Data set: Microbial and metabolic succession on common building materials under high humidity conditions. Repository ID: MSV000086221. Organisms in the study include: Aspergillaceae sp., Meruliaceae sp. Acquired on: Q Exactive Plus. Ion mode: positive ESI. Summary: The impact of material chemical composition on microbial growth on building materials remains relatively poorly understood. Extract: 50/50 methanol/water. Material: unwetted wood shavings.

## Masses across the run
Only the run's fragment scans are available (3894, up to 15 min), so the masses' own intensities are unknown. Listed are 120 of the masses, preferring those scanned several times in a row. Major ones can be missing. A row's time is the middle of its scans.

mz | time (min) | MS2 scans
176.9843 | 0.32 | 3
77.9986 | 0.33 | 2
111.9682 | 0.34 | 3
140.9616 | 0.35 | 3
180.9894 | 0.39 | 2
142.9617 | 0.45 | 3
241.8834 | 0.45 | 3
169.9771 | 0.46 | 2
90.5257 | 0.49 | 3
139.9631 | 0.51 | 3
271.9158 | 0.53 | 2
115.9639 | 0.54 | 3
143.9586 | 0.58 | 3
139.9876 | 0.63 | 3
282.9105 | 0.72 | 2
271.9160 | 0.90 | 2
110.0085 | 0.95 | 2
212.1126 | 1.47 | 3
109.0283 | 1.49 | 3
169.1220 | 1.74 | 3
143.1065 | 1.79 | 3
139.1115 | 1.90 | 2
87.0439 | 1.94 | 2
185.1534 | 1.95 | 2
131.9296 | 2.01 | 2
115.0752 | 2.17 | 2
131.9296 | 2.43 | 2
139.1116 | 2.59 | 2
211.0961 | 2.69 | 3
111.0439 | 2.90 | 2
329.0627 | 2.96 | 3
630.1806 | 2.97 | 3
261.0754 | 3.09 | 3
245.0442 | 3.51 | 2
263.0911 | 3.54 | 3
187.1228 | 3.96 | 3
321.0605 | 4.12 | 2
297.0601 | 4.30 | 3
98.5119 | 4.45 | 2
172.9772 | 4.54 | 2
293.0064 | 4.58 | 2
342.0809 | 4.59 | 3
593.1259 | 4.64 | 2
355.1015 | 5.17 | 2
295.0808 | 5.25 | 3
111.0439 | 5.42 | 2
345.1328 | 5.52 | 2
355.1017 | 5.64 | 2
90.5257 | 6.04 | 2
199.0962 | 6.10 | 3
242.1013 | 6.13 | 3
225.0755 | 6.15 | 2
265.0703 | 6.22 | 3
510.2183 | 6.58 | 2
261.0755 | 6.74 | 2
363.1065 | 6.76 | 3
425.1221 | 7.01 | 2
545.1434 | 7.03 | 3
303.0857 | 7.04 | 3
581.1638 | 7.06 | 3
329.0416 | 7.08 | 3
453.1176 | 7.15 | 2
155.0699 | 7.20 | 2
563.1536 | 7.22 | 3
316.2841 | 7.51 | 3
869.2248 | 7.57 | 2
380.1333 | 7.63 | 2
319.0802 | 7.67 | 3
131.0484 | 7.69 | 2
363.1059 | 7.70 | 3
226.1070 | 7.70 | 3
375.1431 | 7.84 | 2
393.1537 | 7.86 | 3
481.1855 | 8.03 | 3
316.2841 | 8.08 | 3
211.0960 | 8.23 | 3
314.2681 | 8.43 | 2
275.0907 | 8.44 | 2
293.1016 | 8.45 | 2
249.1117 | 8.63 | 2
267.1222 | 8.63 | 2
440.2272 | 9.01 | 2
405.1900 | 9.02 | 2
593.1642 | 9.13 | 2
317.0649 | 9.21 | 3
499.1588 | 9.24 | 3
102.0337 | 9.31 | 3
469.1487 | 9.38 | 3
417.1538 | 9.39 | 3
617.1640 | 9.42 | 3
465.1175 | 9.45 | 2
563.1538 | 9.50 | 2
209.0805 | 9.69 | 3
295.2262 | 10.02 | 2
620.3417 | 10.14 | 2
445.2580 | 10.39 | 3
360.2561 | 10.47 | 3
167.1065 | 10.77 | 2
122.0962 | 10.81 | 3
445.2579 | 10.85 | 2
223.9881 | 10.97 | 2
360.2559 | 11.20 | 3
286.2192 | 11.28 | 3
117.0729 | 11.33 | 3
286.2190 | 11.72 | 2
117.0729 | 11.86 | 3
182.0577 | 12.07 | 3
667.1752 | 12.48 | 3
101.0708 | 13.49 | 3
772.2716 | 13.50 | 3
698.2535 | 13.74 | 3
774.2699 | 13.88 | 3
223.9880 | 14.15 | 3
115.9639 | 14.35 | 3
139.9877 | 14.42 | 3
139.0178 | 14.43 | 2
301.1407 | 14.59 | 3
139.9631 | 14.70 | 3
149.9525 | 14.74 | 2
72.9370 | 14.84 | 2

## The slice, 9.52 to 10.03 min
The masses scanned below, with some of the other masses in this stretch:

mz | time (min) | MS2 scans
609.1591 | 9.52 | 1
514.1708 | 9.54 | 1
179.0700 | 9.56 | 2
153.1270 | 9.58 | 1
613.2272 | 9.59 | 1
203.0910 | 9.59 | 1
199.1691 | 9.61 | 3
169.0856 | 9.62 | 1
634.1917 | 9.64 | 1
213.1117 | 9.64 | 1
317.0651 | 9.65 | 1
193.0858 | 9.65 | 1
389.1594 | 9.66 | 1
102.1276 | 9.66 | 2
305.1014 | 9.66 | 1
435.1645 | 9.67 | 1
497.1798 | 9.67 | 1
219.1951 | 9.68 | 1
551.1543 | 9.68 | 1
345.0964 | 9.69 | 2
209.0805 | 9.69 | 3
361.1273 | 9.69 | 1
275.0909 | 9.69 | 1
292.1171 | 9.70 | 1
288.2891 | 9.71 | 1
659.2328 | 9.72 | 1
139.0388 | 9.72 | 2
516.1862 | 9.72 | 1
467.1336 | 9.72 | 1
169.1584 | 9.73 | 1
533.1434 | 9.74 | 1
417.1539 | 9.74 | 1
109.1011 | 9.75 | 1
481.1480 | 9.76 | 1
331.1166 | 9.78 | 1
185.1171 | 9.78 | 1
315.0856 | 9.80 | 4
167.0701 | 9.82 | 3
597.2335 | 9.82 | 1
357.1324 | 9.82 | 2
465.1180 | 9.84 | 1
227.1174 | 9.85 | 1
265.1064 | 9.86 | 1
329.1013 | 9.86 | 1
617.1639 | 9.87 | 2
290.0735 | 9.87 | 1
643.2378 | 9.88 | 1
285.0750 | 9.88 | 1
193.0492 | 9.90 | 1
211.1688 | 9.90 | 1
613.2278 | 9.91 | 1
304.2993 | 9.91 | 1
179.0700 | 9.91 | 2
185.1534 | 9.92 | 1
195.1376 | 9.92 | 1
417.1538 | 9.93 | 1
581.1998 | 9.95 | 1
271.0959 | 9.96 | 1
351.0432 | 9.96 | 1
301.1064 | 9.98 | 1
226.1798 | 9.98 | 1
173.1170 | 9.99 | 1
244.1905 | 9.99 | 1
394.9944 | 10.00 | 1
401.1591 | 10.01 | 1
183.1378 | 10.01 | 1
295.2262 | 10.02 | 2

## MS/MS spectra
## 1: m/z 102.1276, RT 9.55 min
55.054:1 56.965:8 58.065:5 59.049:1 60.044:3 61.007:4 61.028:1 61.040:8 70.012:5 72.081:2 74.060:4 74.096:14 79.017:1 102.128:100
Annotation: Tentatively Triethylamine, CCN(CC)CC (C6H15N, [M+H]+).

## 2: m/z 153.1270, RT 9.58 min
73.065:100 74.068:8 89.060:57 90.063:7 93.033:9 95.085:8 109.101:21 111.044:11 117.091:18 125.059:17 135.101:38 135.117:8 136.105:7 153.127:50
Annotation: Ion C10H17O+, likely [M+H]+ of C10H16O; structure open.

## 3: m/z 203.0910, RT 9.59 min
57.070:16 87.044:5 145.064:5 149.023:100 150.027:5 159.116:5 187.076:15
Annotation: Low-mass fragments fit 87.044 C4H7O2+, 57.070 C4H9+.

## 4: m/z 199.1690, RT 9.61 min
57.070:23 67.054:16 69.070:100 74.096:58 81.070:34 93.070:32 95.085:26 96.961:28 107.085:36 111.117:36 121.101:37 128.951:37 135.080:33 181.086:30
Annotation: Ion formula C12H23O2+; adduct and structure open. (p = 1.00).
Fragment ions: m/z 121.101 C9H13+; m/z 111.117 C8H15+; m/z 107.085 C8H11+; m/z 95.085 C7H11+; m/z 93.070 C7H9+; m/z 81.070 C6H9+; m/z 69.070 C5H9+; m/z 67.054 C5H7+; m/z 57.070 C4H9+

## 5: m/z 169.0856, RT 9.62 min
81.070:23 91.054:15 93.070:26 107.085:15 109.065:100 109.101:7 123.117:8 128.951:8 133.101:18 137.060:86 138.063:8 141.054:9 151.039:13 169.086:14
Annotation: Ion formula C9H13O3+; adduct and structure open. (p = 1.00).
Fragment ions: m/z 169.086 precursor; m/z 141.054 C7H9O3+; m/z 137.060 C8H9O2+; m/z 109.065 C7H9O+; m/z 107.085 C8H11+; m/z 93.070 C7H9+; m/z 91.054 C7H7+; m/z 81.070 C6H9+

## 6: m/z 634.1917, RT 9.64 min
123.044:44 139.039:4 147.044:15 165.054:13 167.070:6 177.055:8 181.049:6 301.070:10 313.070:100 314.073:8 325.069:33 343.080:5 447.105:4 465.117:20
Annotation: Tentative composition C33H32NO12+. (p = 0.51).
Fragment ions: m/z 465.117 C25H21O9+; m/z 447.105 C25H19O8+; m/z 343.080 C18H15O7+; m/z 325.069 C18H13O6+; m/z 313.070 C17H13O6+; m/z 301.070 C16H13O6+; m/z 181.049 C9H9O4+; m/z 177.055 C10H9O3+; m/z 167.070 C9H11O3+; m/z 165.054 C9H9O3+; m/z 147.044 C9H7O2+; m/z 139.039 C7H7O3+; m/z 123.044 C7H7O2+

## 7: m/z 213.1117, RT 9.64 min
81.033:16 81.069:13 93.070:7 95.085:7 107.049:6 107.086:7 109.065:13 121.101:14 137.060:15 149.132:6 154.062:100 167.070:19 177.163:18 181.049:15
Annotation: Ion C11H17O4+, likely [M+H]+ of C11H16O4; structure open. (p = 0.98).
Fragment ions: m/z 167.070 C9H11O3+; m/z 154.062 C8H10O3+•; m/z 137.060 C8H9O2+; m/z 121.101 C9H13+; m/z 109.065 C7H9O+; m/z 107.086 C8H11+; m/z 107.049 C7H7O+; m/z 95.085 C7H11+; m/z 93.070 C7H9+; m/z 81.069 C6H9+; m/z 81.033 C5H5O+

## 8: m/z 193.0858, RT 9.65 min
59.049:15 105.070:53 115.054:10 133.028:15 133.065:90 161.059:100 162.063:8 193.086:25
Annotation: Ion formula C11H13O3+; adduct and structure open. (p = 1.00). Class: Phenols.
Fragment ions: m/z 193.086 precursor; m/z 161.059 C10H9O2+; m/z 133.065 C9H9O+; m/z 133.028 C8H5O2+; m/z 115.054 C9H7+; m/z 105.070 C8H9+; m/z 59.049 C3H7O+

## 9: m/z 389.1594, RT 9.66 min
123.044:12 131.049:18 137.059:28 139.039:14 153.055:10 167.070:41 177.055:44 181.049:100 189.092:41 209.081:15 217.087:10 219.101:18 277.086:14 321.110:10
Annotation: Tentative composition C21H25O7+. (p = 0.78).
Fragment ions: m/z 321.110 C20H17O4+; m/z 277.086 C18H13O3+; m/z 219.101 C13H15O3+; m/z 209.081 C11H13O4+; m/z 189.092 C12H13O2+; m/z 181.049 C9H9O4+; m/z 177.055 C10H9O3+; m/z 167.070 C9H11O3+; m/z 153.055 C8H9O3+; m/z 139.039 C7H7O3+; m/z 137.059 C8H9O2+; m/z 131.049 C9H7O+; m/z 123.044 C7H7O2+
Chance of each structure for C21H24O7 [M+H]+: Medioresil, COc1cc(C2OCC3C(c4cc(OC)c(O)c(OC)c4)OCC23)ccc1O (14%); COc1cc(CC2COCC2C(=O)c2cc(OC)c(O)c(OC)c2)ccc1O (in silico) (5%); none of these (81%)

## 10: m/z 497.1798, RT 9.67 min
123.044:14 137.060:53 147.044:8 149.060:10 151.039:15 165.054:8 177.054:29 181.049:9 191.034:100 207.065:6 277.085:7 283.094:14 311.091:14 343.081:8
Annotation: Tentative composition C27H29O9+. (p = 0.64).
Fragment ions: m/z 343.081 C18H15O7+; m/z 311.091 C18H15O5+; m/z 277.085 C18H13O3+; m/z 207.065 C11H11O4+; m/z 191.034 C10H7O4+; m/z 181.049 C9H9O4+; m/z 177.054 C10H9O3+; m/z 165.054 C9H9O3+; m/z 151.039 C8H7O3+; m/z 149.060 C9H9O2+; m/z 147.044 C9H7O2+; m/z 137.060 C8H9O2+; m/z 123.044 C7H7O2+

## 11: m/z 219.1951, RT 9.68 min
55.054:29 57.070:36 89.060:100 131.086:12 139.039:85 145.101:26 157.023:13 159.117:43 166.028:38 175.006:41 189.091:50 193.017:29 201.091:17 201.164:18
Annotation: Ion formula C12H27O3+; adduct and structure open. Much of the strong signal is not assigned to this ion.

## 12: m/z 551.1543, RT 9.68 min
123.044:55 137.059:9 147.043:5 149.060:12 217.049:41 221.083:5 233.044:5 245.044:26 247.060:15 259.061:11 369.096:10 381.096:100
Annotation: Tentative composition C29H27O11+. (p = 0.62).
Fragment ions: m/z 381.096 C21H17O7+; m/z 369.096 C20H17O7+; m/z 259.061 C14H11O5+; m/z 247.060 C13H11O5+; m/z 245.044 C13H9O5+; m/z 233.044 C12H9O5+; m/z 217.049 C12H9O4+; m/z 149.060 C9H9O2+; m/z 147.043 C9H7O2+; m/z 137.059 C8H9O2+; m/z 123.044 C7H7O2+

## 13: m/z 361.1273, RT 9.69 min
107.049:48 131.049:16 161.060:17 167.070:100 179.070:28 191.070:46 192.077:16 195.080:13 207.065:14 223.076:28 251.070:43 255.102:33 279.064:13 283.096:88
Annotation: Ion C19H21O7+, likely [M+H]+ of C19H20O7; structure open. (p = 0.79).
Fragment ions: m/z 283.096 C17H15O4+; m/z 279.064 C17H11O4+; m/z 255.102 C16H15O3+; m/z 251.070 C16H11O3+; m/z 207.065 C11H11O4+; m/z 195.080 C14H11O+; m/z 192.077 C11H12O3+•; m/z 191.070 C11H11O3+; m/z 179.070 C10H11O3+; m/z 167.070 C9H11O3+; m/z 161.060 C10H9O2+; m/z 131.049 C9H7O+; m/z 107.049 C7H7O+

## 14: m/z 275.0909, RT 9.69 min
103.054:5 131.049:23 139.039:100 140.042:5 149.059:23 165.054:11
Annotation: Ion C15H15O5+, likely [M+H]+ of C15H14O5; structure open. (p = 0.88).
Fragment ions: m/z 165.054 C9H9O3+; m/z 149.059 C9H9O2+; m/z 139.039 C7H7O3+; m/z 131.049 C9H7O+; m/z 103.054 C8H7+
Chance of each structure for C15H14O5 [M+H]+: Luteoliflavan, Oc1cc(O)c2c(c1)OC(c1ccc(O)c(O)c1)CC2 (7%); Afzelechin, Oc1ccc(C2Oc3cc(O)cc(O)c3CC2O)cc1 (3%); none of these (90%)

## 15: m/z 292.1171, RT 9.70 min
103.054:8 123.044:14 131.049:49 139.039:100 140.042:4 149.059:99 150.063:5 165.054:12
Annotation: Appears at about the same time as scan 14, and together they fit one molecule, C15H14O5, as [M+H]+ there and [M+NH4]+ here. So this ion is probably C15H18NO5+.
Fragment ions: m/z 165.054 C9H9O3+; m/z 149.059 C9H9O2+; m/z 139.039 C7H7O3+; m/z 131.049 C9H7O+; m/z 123.044 C7H7O2+; m/z 103.054 C8H7+
Chance of each structure for C15H14O5 [M+NH4]+: Oc1ccc(C=CCc2ccc(O)c(O)c2O)cc1O (in silico) (8%); Luteoliflavan, Oc1cc(O)c2c(c1)OC(c1ccc(O)c(O)c1)CC2 (6%); 2-(3,4-dihydroxyphenyl)-3,4-dihydro-2H-chromene-7,8-diol, Oc1ccc(C2CCc3ccc(O)c(O)c3O2)cc1O (5%); none of these (81%)

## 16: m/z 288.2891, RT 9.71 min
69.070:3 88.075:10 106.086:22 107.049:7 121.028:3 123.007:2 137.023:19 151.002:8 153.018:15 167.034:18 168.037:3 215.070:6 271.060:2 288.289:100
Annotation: Tentative composition C17H38NO2+.

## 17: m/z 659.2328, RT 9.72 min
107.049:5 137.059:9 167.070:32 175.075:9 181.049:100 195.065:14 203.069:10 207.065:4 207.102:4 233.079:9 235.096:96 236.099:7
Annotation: Ion formula C33H39O14+; adduct and structure open. (p = 0.96). Class: Furanoid lignans.
Fragment ions: m/z 235.096 C13H15O4+; m/z 207.102 C12H15O3+; m/z 207.065 C11H11O4+; m/z 203.069 C12H11O3+; m/z 195.065 C10H11O4+; m/z 181.049 C9H9O4+; m/z 175.075 C11H11O2+; m/z 167.070 C9H11O3+; m/z 137.059 C8H9O2+; m/z 107.049 C7H7O+

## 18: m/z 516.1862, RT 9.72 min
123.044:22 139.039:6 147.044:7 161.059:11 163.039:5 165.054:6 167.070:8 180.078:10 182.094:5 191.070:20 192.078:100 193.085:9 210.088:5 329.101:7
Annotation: Ranked ion formulas (unconfirmed): C26H30NO10+, score 0.83; C27H34NO5S2+, score 0.15. If C26H30NO10+: fragment formulas: 329.101 C18H17O6+, 193.085 C11H13O3+, 191.070 C11H11O3+, 167.070 C9H11O3+, 165.054 C9H9O3+, 163.039 C9H7O3+, 161.059 C10H9O2+, 147.044 C9H7O2+, 139.039 C7H7O3+, 123.044 C7H7O2+.

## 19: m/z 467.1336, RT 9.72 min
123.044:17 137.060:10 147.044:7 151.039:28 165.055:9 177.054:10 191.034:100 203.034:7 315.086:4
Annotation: Ion C25H23O9+, likely [M+H]+ of C25H22O9; structure open. (p = 0.98).
Fragment ions: m/z 315.086 C17H15O6+; m/z 203.034 C11H7O4+; m/z 191.034 C10H7O4+; m/z 177.054 C10H9O3+; m/z 165.055 C9H9O3+; m/z 151.039 C8H7O3+; m/z 147.044 C9H7O2+; m/z 137.060 C8H9O2+; m/z 123.044 C7H7O2+
Chance of each structure for C25H22O9 [M+H]+: COc1cc(C2CC(=O)Oc3cc(O)c4c(c32)OC(c2ccc(O)c(O)c2)C(O)C4)ccc1O (11%); none of these (89%)

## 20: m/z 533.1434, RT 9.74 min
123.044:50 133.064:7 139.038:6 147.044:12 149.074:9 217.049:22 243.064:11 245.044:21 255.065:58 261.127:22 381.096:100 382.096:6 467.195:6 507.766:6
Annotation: Tentative composition C29H25O10+. (p = 0.77).
Fragment ions: m/z 381.096 C21H17O7+; m/z 261.127 C19H17O+; m/z 255.065 C15H11O4+; m/z 245.044 C13H9O5+; m/z 243.064 C14H11O4+; m/z 217.049 C12H9O4+; m/z 147.044 C9H7O2+; m/z 139.038 C7H7O3+; m/z 133.064 C9H9O+; m/z 123.044 C7H7O2+
Chance of each structure for C29H24O10 [M+H]+: jezonocinol A, Oc1cc(O)cc(C2c3c(cc(O)c4c3OC(c3ccc(O)c(O)c3)C(O)C4)OC2c2ccc(O)c(O)c2)c1 (35%); none of these (65%)

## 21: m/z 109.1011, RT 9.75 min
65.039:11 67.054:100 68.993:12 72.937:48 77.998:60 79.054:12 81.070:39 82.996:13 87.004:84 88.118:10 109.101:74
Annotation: Tentative composition C8H13+.

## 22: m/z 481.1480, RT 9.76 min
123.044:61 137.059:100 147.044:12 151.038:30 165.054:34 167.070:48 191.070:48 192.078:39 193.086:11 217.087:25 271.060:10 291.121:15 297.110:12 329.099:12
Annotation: Ion C26H25O9+, likely [M+H]+ of C26H24O9; structure open. A better scan would help confirm this. (p = 0.86).
Fragment ions: m/z 291.121 C16H19O5+; m/z 271.060 C15H11O5+; m/z 217.087 C13H13O3+; m/z 193.086 C11H13O3+; m/z 192.078 C11H12O3+•; m/z 191.070 C11H11O3+; m/z 167.070 C9H11O3+; m/z 165.054 C9H9O3+; m/z 151.038 C8H7O3+; m/z 147.044 C9H7O2+; m/z 137.059 C8H9O2+; m/z 123.044 C7H7O2+

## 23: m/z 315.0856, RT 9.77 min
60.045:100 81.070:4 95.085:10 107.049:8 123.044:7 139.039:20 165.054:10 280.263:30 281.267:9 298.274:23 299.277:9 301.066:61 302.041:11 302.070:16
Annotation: Ion formula C17H15O6+; adduct and structure open. A better scan would help confirm this. Much of the strong signal is not assigned to this ion.

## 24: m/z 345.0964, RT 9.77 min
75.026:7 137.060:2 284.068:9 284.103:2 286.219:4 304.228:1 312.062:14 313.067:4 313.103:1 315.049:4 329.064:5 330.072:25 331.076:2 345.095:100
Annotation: Ion C18H17O7+, likely [M+H]+ of C18H16O7; structure open. (p = 0.93).
Fragment ions: m/z 345.095 precursor; m/z 330.072 C17H14O7+•; m/z 329.064 C17H13O7+; m/z 315.049 C16H11O7+; m/z 312.062 C17H12O6+•; m/z 284.068 C16H12O5+•; m/z 137.060 C8H9O2+
Chance of each structure for C18H16O7 [M+H]+: Cirsilineol, COc1cc(-c2cc(=O)c3c(O)c(OC)c(OC)cc3o2)ccc1O (50%); Eupatorin, COc1ccc(-c2cc(=O)c3c(O)c(OC)c(OC)cc3o2)cc1O (31%); none of these (19%)

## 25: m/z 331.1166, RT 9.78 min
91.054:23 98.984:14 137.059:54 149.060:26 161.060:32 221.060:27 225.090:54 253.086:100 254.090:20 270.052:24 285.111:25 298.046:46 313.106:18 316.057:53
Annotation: Ion C18H19O6+, likely [M+H]+ of C18H18O6; structure open. (p = 0.93).
Fragment ions: m/z 313.106 C18H17O5+; m/z 285.111 C17H17O4+; m/z 270.052 C15H10O5+•; m/z 253.086 C16H13O3+; m/z 225.090 C15H13O2+; m/z 221.060 C15H9O2+; m/z 161.060 C10H9O2+; m/z 149.060 C9H9O2+; m/z 137.059 C8H9O2+; m/z 91.054 C7H7+

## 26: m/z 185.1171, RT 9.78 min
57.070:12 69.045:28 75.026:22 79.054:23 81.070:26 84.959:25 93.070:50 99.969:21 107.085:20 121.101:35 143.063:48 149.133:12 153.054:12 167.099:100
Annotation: Ion C10H17O3+, likely [M+H]+ of C10H16O3; structure open. Much of the strong signal is not assigned to this ion.

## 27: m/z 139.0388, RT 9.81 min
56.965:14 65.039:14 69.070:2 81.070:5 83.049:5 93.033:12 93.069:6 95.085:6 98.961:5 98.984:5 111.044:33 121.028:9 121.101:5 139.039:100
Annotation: Tentatively 3,4-Dihydroxybenzaldehyde, O=Cc1ccc(O)c(O)c1 or a related isomer (C7H6O3, [M+H]+). (p = 0.60).
Fragment ions: m/z 139.039 precursor; m/z 121.028 C7H5O2+; m/z 111.044 C6H7O2+; m/z 93.033 C6H5O+; m/z 83.049 C5H7O+; m/z 65.039 C5H5+
Chance of each structure for C7H6O3 [M+H]+: 3,4-Dihydroxybenzaldehyde, O=Cc1ccc(O)c(O)c1 (30%); 2,3-Dihydroxybenzaldehyde, O=Cc1cccc(O)c1O (6%); 2,5-Dihydroxybenzaldehyde, O=Cc1cc(O)ccc1O (4%); none of these (60%)

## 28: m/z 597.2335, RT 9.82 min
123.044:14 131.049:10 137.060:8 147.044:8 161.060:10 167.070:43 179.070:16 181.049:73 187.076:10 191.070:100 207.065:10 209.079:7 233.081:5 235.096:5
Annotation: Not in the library, but it fragments like HDPP-syringaresinol (COc1cc(C(=O)C(CO)Oc2c(OC)cc(C3OCC4C(c5cc(OC)c(O)c(OC)c5)OCC34)cc2OC)cc(OC)c1O) offset by -46.0055 = -CH2O2. 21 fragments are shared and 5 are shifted. Formula C32H36O11, [M+H]+. The scaffold is a hypothesis.
Fragment ions: m/z 235.096 C13H15O4+; m/z 233.081 C13H13O4+; m/z 207.065 C11H11O4+; m/z 191.070 C11H11O3+; m/z 187.076 C12H11O2+; m/z 181.049 C9H9O4+; m/z 179.070 C10H11O3+; m/z 167.070 C9H11O3+; m/z 161.060 C10H9O2+; m/z 137.060 C8H9O2+; m/z 131.049 C9H7O+; m/z 123.044 C7H7O2+

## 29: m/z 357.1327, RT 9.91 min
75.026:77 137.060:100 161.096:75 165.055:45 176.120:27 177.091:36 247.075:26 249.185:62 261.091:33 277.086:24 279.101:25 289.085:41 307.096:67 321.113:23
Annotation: Ion C20H21O6+, likely [M+H]+ of C20H20O6; structure open. (p = 0.82).
Fragment ions: m/z 307.096 C19H15O4+; m/z 289.085 C19H13O3+; m/z 279.101 C18H15O3+; m/z 277.086 C18H13O3+; m/z 261.091 C18H13O2+; m/z 247.075 C17H11O2+; m/z 177.091 C11H13O2+; m/z 176.120 C12H16O+•; m/z 165.055 C9H9O3+; m/z 161.096 C11H13O+; m/z 137.060 C8H9O2+
Chance of each structure for C20H20O6 [M+H]+: Balanophonin, COc1cc(C2Oc3c(OC)cc(C=CC=O)cc3C2CO)ccc1O (22%); Acutissimalignan b, COc1cc(C=C2C(=O)OCC2Cc2ccc(O)c(OC)c2)ccc1O (4%); Conidendrin, COc1cc(C2c3cc(O)c(OC)cc3CC3C(=O)OCC32)ccc1O (3%); COc1cc2c(cc1O)-c1c(OC)cc(C=CC=O)cc1C(CO)C2O (3%); none of these (68%)

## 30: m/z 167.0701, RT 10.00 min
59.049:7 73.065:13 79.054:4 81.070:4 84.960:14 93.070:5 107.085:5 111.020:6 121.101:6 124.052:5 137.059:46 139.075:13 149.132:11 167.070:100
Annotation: Ion C9H11O3+, likely [M+H]+ of C9H10O3; structure open. (p = 0.86).
Fragment ions: m/z 167.070 precursor; m/z 139.075 C8H11O2+; m/z 137.059 C8H9O2+; m/z 124.052 C7H8O2+•; m/z 93.070 C7H9+; m/z 81.070 C6H9+; m/z 79.054 C6H7+; m/z 59.049 C3H7O+

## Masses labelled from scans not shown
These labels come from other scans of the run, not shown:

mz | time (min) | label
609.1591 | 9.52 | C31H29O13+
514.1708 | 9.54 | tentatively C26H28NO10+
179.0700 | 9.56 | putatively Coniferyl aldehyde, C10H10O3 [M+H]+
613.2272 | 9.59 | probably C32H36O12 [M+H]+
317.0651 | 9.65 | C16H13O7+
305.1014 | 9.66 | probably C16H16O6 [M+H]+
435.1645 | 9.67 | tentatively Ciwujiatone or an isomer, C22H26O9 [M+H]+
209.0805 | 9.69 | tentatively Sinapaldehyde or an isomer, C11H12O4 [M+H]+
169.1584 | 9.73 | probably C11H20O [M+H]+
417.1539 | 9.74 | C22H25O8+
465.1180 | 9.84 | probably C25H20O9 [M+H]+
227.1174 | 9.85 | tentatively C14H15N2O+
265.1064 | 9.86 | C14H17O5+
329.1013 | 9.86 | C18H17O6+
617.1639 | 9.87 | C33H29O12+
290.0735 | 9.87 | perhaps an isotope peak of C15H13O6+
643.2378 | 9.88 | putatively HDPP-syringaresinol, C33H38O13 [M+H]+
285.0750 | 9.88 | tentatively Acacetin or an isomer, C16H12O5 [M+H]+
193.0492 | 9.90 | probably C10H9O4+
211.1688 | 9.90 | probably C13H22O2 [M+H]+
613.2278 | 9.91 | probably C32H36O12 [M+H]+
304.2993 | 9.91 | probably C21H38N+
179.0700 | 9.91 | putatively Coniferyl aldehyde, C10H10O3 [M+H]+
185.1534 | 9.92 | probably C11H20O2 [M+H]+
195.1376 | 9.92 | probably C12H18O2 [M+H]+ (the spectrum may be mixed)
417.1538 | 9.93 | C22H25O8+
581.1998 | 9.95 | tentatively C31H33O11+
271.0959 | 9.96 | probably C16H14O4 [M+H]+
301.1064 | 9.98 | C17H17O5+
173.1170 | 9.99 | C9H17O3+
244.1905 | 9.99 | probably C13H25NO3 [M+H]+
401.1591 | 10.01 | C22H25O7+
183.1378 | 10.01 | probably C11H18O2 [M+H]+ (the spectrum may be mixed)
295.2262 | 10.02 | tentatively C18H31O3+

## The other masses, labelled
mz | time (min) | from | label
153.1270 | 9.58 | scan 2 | probably C10H16O [M+H]+
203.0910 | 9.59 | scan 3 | unlabelled
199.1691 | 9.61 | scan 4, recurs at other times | C12H23O2+ (perhaps background, or a peak's tail)
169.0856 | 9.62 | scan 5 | C9H13O3+
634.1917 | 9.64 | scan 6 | tentatively C33H32NO12+
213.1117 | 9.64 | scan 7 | probably C11H16O4 [M+H]+
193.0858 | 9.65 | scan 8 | C11H13O3+
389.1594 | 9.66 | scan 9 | tentatively C21H25O7+
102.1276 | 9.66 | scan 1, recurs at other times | tentatively Triethylamine, C6H15N [M+H]+, usually a lab contaminant (perhaps background, or a peak's tail)
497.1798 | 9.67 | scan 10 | tentatively C27H29O9+
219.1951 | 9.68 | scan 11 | probably C12H27O3+ (the spectrum may be mixed)
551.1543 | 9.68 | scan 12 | tentatively C29H27O11+
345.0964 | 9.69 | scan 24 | probably C18H16O7 [M+H]+
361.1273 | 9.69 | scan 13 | probably C19H20O7 [M+H]+
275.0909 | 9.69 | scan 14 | probably C15H14O5 [M+H]+
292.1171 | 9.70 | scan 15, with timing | probably [M+NH4]+ of the molecule that gives 275.0909 (C15H14O5)
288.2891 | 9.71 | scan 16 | tentatively C17H38NO2+
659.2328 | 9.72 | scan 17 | C33H39O14+
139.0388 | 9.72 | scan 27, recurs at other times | tentatively 3,4-Dihydroxybenzaldehyde or an isomer, C7H6O3 [M+H]+ (perhaps background, or a peak's tail)
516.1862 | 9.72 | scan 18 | unlabelled
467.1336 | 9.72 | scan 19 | probably C25H22O9 [M+H]+
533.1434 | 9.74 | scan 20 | tentatively C29H25O10+
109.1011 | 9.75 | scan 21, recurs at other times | tentatively C8H13+ (perhaps background, or a peak's tail)
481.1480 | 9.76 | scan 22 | probably C26H24O9 [M+H]+
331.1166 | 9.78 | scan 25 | probably C18H18O6 [M+H]+
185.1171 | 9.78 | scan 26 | probably C10H16O3 [M+H]+ (the spectrum may be mixed)
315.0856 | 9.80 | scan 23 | probably C17H15O6+ (the spectrum may be mixed)
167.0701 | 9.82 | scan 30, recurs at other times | probably C9H10O3 [M+H]+ (perhaps background, or a peak's tail)
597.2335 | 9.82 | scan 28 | probably C32H36O11 [M+H]+
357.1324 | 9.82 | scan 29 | probably C20H20O6 [M+H]+
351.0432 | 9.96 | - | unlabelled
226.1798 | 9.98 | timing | probably [M+H-H2O]+ of the molecule that gives 244.1905 (C13H25NO3)
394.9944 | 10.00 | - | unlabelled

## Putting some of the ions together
- At 9.69 min, 2 masses probably come from one molecule, C15H14O5: 275.0909 [M+H]+ and 292.1171 [M+NH4]+.
- At 9.99 min, 2 masses probably come from one molecule, C13H25NO3: 244.1905 [M+H]+ and 226.1798 [M+H-H2O]+.